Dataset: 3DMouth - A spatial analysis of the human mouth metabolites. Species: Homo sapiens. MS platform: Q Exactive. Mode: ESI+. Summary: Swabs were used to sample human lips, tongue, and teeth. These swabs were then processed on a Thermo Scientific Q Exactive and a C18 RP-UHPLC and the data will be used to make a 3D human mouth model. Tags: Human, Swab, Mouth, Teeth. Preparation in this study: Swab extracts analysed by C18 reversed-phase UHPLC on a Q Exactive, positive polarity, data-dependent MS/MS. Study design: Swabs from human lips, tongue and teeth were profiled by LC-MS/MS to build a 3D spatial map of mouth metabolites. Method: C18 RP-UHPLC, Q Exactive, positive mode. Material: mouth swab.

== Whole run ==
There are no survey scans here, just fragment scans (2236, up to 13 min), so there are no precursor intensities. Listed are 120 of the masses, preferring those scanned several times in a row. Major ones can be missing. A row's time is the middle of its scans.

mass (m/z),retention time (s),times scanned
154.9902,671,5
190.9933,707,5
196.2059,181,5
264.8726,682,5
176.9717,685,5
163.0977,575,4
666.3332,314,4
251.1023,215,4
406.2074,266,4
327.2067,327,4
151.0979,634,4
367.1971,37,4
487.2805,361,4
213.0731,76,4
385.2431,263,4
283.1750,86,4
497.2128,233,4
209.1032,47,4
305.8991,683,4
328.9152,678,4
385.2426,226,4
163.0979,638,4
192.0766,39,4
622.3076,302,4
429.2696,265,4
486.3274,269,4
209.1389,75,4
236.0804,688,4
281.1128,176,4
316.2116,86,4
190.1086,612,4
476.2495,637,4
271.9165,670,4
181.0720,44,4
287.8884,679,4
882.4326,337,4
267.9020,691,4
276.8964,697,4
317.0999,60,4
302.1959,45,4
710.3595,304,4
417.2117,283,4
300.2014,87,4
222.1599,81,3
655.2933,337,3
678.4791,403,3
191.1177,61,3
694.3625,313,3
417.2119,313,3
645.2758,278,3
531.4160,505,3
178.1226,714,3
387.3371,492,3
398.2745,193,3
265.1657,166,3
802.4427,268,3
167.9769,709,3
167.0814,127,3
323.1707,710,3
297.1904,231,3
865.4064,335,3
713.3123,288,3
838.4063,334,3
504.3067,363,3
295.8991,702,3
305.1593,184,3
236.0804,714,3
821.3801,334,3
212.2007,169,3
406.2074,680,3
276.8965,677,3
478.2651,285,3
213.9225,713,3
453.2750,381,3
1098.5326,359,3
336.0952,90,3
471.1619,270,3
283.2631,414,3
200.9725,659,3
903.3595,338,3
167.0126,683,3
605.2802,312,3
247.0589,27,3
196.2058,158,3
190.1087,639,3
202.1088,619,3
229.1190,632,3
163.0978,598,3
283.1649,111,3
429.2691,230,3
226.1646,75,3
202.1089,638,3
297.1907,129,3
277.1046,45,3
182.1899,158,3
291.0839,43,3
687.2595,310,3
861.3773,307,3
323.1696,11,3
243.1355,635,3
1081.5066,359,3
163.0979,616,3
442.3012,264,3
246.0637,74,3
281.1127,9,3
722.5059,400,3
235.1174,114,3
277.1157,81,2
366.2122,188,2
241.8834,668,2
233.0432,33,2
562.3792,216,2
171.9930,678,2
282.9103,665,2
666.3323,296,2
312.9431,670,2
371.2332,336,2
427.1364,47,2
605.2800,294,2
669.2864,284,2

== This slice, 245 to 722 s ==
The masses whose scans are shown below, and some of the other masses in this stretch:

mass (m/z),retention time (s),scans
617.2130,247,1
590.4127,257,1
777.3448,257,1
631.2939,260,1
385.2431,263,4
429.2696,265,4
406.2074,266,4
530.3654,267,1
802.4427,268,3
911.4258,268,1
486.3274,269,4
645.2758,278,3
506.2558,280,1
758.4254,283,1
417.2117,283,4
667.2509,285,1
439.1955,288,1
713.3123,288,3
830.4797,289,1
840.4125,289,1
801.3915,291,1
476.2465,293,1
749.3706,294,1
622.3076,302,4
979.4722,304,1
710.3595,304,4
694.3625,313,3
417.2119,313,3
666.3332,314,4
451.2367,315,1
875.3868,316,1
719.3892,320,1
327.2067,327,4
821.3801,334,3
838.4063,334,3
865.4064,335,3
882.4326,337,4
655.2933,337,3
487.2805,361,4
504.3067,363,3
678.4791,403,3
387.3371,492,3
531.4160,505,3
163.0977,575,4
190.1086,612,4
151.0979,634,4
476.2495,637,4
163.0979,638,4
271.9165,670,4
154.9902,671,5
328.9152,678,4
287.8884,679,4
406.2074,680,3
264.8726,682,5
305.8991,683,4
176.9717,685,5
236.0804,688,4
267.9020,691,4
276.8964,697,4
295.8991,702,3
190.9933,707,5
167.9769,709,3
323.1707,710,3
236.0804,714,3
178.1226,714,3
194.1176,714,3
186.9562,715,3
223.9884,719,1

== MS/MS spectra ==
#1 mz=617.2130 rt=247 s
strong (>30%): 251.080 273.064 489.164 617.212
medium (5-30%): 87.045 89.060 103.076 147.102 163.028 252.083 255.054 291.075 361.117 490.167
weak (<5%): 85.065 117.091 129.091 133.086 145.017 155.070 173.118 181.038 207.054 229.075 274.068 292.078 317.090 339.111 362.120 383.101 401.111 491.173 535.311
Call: By mass alone: 89.060 C4H9O2+, 87.045 C4H7O2+.

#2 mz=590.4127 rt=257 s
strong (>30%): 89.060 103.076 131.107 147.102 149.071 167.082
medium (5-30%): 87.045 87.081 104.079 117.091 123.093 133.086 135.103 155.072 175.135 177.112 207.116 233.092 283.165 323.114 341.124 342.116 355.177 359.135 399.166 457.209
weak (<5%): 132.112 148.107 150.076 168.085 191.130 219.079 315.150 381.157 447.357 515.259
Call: Likely formula C27H56O12 ([M+NH4]+, ion C27H60NO12+). Confidence 0.79.
Annotated peaks:
  m/z 87.045 C4H7O2+
  m/z 87.081 C5H11O+
  m/z 89.060 C4H9O2+
  m/z 103.076 C5H11O2+
  m/z 117.091 C6H13O2+
  m/z 131.107 C7H15O2+
  m/z 147.102 C7H15O3+
  m/z 175.135 C12H17N+•
  m/z 177.112 C8H17O4+
  m/z 207.116 C16H15+

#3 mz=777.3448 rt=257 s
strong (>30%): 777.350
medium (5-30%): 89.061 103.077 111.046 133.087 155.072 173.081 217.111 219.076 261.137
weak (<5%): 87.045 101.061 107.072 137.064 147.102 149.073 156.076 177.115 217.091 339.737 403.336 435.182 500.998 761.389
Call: Tentative composition C34H58NaO18+. Another ion of the same compound would help confirm this.

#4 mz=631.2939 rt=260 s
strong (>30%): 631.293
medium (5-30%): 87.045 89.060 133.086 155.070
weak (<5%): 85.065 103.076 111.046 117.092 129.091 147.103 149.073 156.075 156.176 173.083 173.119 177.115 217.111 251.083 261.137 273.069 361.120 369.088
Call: Tentative composition C28H48NaO14+. Another ion of the same compound would help confirm this. Confidence 0.79.
Annotated peaks:
  m/z 85.065 C5H9O+
  m/z 87.045 C4H7O2+
  m/z 89.060 C4H9O2+
  m/z 103.076 C5H11O2+
  m/z 111.046 C6H7O2+
  m/z 117.092 C6H13O2+
  m/z 129.091 C7H13O2+
  m/z 147.103 C7H15O3+
  m/z 631.293 C28H48NaO14+ precursor

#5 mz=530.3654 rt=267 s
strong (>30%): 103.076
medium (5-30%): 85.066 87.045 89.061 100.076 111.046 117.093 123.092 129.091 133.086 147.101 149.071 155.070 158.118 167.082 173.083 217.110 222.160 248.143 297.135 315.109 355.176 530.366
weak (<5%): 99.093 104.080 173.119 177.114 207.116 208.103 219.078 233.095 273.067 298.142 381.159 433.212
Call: By mass alone: 123.092 C7H11N2+, 117.093 C6H13O2+, 111.046 C6H7O2+, 89.061 C4H9O2+, 87.045 C4H7O2+, 85.066 C5H9O+. Commonly read as 89.061 (polyethylene glycol unit), though other structures fit.

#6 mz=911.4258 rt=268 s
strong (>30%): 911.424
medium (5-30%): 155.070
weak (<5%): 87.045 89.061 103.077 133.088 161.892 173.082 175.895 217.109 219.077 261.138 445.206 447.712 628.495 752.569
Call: Tentative composition C40H72KO20+. Another ion of the same compound would help confirm this. Confidence 0.79.
Annotated peaks:
  m/z 87.045 C4H7O2+
  m/z 89.061 C4H9O2+
  m/z 103.077 C5H11O2+
  m/z 173.082 C8H13O4+
  m/z 217.109 C10H17O5+
  m/z 219.077 C11H16KO2+
  m/z 911.424 C40H72KO20+ precursor

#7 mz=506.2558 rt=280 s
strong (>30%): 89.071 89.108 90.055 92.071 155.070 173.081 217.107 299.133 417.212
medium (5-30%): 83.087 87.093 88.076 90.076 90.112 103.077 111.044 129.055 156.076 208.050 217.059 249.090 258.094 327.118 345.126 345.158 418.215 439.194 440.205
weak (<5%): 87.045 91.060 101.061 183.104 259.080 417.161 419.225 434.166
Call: By mass alone: 103.077 C5H11O2+, 92.071 C3H10NO2+, 90.055 C3H8NO2+, 89.108 C4H13N2+, 89.071 C3H9N2O+, 88.076 C4H10NO+, 87.093 C4H11N2+, 83.087 C6H11+.

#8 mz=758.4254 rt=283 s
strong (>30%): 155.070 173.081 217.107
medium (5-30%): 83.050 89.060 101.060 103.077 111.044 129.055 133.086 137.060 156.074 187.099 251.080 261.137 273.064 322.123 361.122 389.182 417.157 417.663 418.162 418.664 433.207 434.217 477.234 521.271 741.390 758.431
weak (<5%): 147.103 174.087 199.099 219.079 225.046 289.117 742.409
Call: By mass alone: 89.060 C4H9O2+. Commonly read as 89.060 (polyethylene glycol unit), though other structures fit. Tentative formulas, best first: C45H60NO9+ 0.09.

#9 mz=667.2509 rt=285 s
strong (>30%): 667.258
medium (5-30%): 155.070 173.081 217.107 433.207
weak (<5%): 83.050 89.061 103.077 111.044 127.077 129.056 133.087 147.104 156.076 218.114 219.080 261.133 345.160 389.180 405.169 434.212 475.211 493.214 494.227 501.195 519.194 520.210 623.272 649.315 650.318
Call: By mass alone: 103.077 C5H11O2+, 89.061 C4H9O2+.

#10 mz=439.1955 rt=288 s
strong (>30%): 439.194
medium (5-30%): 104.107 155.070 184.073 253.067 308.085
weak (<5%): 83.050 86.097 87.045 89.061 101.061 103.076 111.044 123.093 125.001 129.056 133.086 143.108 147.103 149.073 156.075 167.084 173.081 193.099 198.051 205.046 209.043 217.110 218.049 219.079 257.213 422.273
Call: By mass alone: 123.093 C7H11N2+, 104.107 C5H14NO+, 89.061 C4H9O2+, 86.097 C5H12N+. Commonly read as 104.107 (choline), though other structures fit.

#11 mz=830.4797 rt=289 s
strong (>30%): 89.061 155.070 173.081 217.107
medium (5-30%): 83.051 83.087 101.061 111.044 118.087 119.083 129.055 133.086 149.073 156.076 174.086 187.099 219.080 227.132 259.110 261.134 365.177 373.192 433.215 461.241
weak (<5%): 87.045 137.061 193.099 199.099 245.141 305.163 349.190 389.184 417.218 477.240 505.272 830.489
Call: By mass alone: 118.087 C5H12NO2+, 89.061 C4H9O2+, 83.087 C6H11+, 83.051 C5H7O+. Commonly read as 89.061 (polyethylene glycol unit), though other structures fit.

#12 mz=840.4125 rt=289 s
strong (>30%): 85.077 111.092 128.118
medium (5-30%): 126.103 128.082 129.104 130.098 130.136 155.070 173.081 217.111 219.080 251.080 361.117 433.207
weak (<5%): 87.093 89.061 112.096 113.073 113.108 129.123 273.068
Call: By mass alone: 111.092 C6H11N2+, 85.077 C4H9N2+.

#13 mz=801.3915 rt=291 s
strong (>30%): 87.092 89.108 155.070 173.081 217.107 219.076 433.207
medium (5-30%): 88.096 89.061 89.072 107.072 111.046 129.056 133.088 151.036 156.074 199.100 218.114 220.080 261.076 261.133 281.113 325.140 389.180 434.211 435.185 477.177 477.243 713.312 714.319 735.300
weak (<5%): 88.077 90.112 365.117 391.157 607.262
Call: By mass alone: 111.046 C6H7O2+, 89.108 C4H13N2+, 89.072 C3H9N2O+, 89.061 C4H9O2+, 87.092 C4H11N2+.

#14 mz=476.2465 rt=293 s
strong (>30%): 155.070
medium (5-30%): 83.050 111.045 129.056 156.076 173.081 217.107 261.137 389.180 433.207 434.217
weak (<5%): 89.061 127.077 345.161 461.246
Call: By mass alone: 83.050 C5H7O+. Tentative formulas, best first: C22H38NO10+ 0.21.

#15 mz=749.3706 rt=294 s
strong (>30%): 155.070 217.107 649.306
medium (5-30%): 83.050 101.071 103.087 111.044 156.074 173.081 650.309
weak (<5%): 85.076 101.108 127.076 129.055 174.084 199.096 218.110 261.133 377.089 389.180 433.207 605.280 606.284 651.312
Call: By mass alone: 103.087 C4H11N2O+, 101.071 C4H9N2O+.

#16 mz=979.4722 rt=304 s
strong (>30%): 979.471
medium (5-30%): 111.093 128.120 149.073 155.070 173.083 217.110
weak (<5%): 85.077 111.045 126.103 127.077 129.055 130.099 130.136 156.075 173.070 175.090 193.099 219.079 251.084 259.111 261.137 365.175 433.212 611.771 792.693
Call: Tentative composition C44H76NaO22+. Another ion of the same compound would help confirm this. Confidence 0.83.
Annotated peaks:
  m/z 111.045 C6H7O2+
  m/z 127.077 C7H11O2+
  m/z 129.055 C6H9O3+
  m/z 979.471 C44H76NaO22+ precursor

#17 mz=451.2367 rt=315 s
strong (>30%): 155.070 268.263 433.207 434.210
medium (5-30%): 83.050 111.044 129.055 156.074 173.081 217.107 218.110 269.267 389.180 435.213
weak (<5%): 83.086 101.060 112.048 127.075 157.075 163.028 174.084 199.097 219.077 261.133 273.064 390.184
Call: The ion is C20H36NO10+. The selected precursor is its M+1 isotope peak. Confidence 0.95.

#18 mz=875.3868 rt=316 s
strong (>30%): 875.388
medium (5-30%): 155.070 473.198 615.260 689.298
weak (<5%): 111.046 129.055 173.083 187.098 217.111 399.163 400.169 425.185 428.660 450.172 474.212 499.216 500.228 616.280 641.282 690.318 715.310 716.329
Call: Tentative composition C39H64NaO20+. Confidence 0.61.
Annotated peaks:
  m/z 111.046 C6H7O2+
  m/z 129.055 C6H9O3+
  m/z 187.098 C9H15O4+
  m/z 425.185 C21H29O9+
  m/z 474.212 C22H34O11+•
  m/z 615.260 C27H44NaO14+
  m/z 689.298 C30H50NaO16+
  m/z 875.388 C39H64NaO20+ precursor

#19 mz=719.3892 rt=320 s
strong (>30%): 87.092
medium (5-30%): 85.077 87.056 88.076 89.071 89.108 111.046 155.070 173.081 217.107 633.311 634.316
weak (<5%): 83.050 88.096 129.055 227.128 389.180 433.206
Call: By mass alone: 111.046 C6H7O2+, 89.108 C4H13N2+, 89.071 C3H9N2O+, 88.076 C4H10NO+, 87.092 C4H11N2+, 87.056 C3H7N2O+, 85.077 C4H9N2+.

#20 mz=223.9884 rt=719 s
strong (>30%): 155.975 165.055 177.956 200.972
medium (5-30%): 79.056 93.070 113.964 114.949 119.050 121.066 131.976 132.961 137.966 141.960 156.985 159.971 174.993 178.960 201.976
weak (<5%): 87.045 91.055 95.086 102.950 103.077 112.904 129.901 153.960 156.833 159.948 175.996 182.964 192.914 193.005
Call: Likely inorganic or metal-containing ion. Confidence 0.80.

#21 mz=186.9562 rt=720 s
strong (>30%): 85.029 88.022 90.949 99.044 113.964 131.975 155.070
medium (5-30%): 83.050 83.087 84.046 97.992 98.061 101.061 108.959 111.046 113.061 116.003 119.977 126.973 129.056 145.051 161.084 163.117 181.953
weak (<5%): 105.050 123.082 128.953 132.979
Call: Likely inorganic or metal-containing ion. This scan alone may not settle the call. Confidence 0.76.

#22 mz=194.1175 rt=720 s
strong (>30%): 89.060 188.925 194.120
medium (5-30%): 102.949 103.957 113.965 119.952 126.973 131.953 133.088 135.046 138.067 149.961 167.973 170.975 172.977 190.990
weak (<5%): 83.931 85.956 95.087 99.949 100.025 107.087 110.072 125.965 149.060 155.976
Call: Tentative composition C11H16NO2+.

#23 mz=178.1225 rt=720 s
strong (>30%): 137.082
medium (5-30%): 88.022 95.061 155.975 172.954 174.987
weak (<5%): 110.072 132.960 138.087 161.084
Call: Tentative composition C11H16NO+. This scan alone may not settle the call.

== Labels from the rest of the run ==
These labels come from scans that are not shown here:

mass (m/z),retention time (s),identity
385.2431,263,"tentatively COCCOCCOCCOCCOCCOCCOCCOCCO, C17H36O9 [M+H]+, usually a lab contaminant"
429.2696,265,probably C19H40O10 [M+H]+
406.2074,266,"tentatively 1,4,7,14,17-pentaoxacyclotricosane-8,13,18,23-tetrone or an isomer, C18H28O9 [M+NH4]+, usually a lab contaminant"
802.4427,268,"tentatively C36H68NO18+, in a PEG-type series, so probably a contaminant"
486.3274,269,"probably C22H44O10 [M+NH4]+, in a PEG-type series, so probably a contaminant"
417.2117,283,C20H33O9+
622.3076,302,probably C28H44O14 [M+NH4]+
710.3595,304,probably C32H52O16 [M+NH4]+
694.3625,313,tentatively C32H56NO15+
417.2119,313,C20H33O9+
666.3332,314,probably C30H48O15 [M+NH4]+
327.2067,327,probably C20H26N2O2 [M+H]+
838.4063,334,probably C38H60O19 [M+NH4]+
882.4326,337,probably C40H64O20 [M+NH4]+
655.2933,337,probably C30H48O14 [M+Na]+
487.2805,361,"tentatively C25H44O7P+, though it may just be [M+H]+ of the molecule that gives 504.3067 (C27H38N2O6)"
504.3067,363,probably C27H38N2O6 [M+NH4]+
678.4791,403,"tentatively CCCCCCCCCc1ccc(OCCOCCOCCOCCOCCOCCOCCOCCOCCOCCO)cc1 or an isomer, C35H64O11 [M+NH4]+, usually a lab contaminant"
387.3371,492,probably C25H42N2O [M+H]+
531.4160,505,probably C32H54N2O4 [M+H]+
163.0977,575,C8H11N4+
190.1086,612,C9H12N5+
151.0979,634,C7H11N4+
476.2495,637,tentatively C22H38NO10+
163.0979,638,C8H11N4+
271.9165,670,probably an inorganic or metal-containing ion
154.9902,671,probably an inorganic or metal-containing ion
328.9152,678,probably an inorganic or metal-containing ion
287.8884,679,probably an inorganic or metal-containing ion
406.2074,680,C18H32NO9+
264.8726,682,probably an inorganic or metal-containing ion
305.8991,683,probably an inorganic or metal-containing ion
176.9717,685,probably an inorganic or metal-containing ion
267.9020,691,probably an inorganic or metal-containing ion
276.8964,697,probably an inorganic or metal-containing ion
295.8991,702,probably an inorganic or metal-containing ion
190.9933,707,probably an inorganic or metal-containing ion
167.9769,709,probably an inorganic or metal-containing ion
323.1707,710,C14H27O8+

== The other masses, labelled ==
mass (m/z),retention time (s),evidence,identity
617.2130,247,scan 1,unknown
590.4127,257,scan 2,probably C27H56O12 [M+NH4]+
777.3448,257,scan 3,tentatively C34H58NaO18+
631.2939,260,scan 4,tentatively C28H48NaO14+
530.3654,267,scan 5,unknown
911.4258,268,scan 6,tentatively C40H72KO20+
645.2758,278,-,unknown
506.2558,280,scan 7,unknown
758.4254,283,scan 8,unknown
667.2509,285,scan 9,unknown
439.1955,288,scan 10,unknown
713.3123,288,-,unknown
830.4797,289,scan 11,unknown
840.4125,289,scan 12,unknown
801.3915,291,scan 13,unknown
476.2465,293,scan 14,unknown
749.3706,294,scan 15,unknown
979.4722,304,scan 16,tentatively C44H76NaO22+
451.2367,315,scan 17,perhaps an isotope peak of C20H36NO10+
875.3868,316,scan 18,tentatively C39H64NaO20+
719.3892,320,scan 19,unknown
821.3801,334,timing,probably [M+H]+ of the molecule that gives 838.4063 (C38H60O19)
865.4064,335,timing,probably [M+H]+ of the molecule that gives 882.4326 (C40H64O20)
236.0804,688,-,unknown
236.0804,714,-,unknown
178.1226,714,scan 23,tentatively C11H16NO+
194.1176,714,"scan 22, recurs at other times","tentatively C11H16NO2+ (perhaps background, or a peak's tail)"
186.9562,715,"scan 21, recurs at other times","probably an inorganic or metal-containing ion (perhaps background, or a peak's tail)"
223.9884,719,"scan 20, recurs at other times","probably an inorganic or metal-containing ion (perhaps background, or a peak's tail)"

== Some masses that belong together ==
- At 334 s, 2 masses probably come from one molecule, C38H60O19: 838.4063 [M+NH4]+ and 821.3801 [M+H]+.
- At 337 s, 2 masses probably come from one molecule, C40H64O20: 882.4326 [M+NH4]+ and 865.4064 [M+H]+.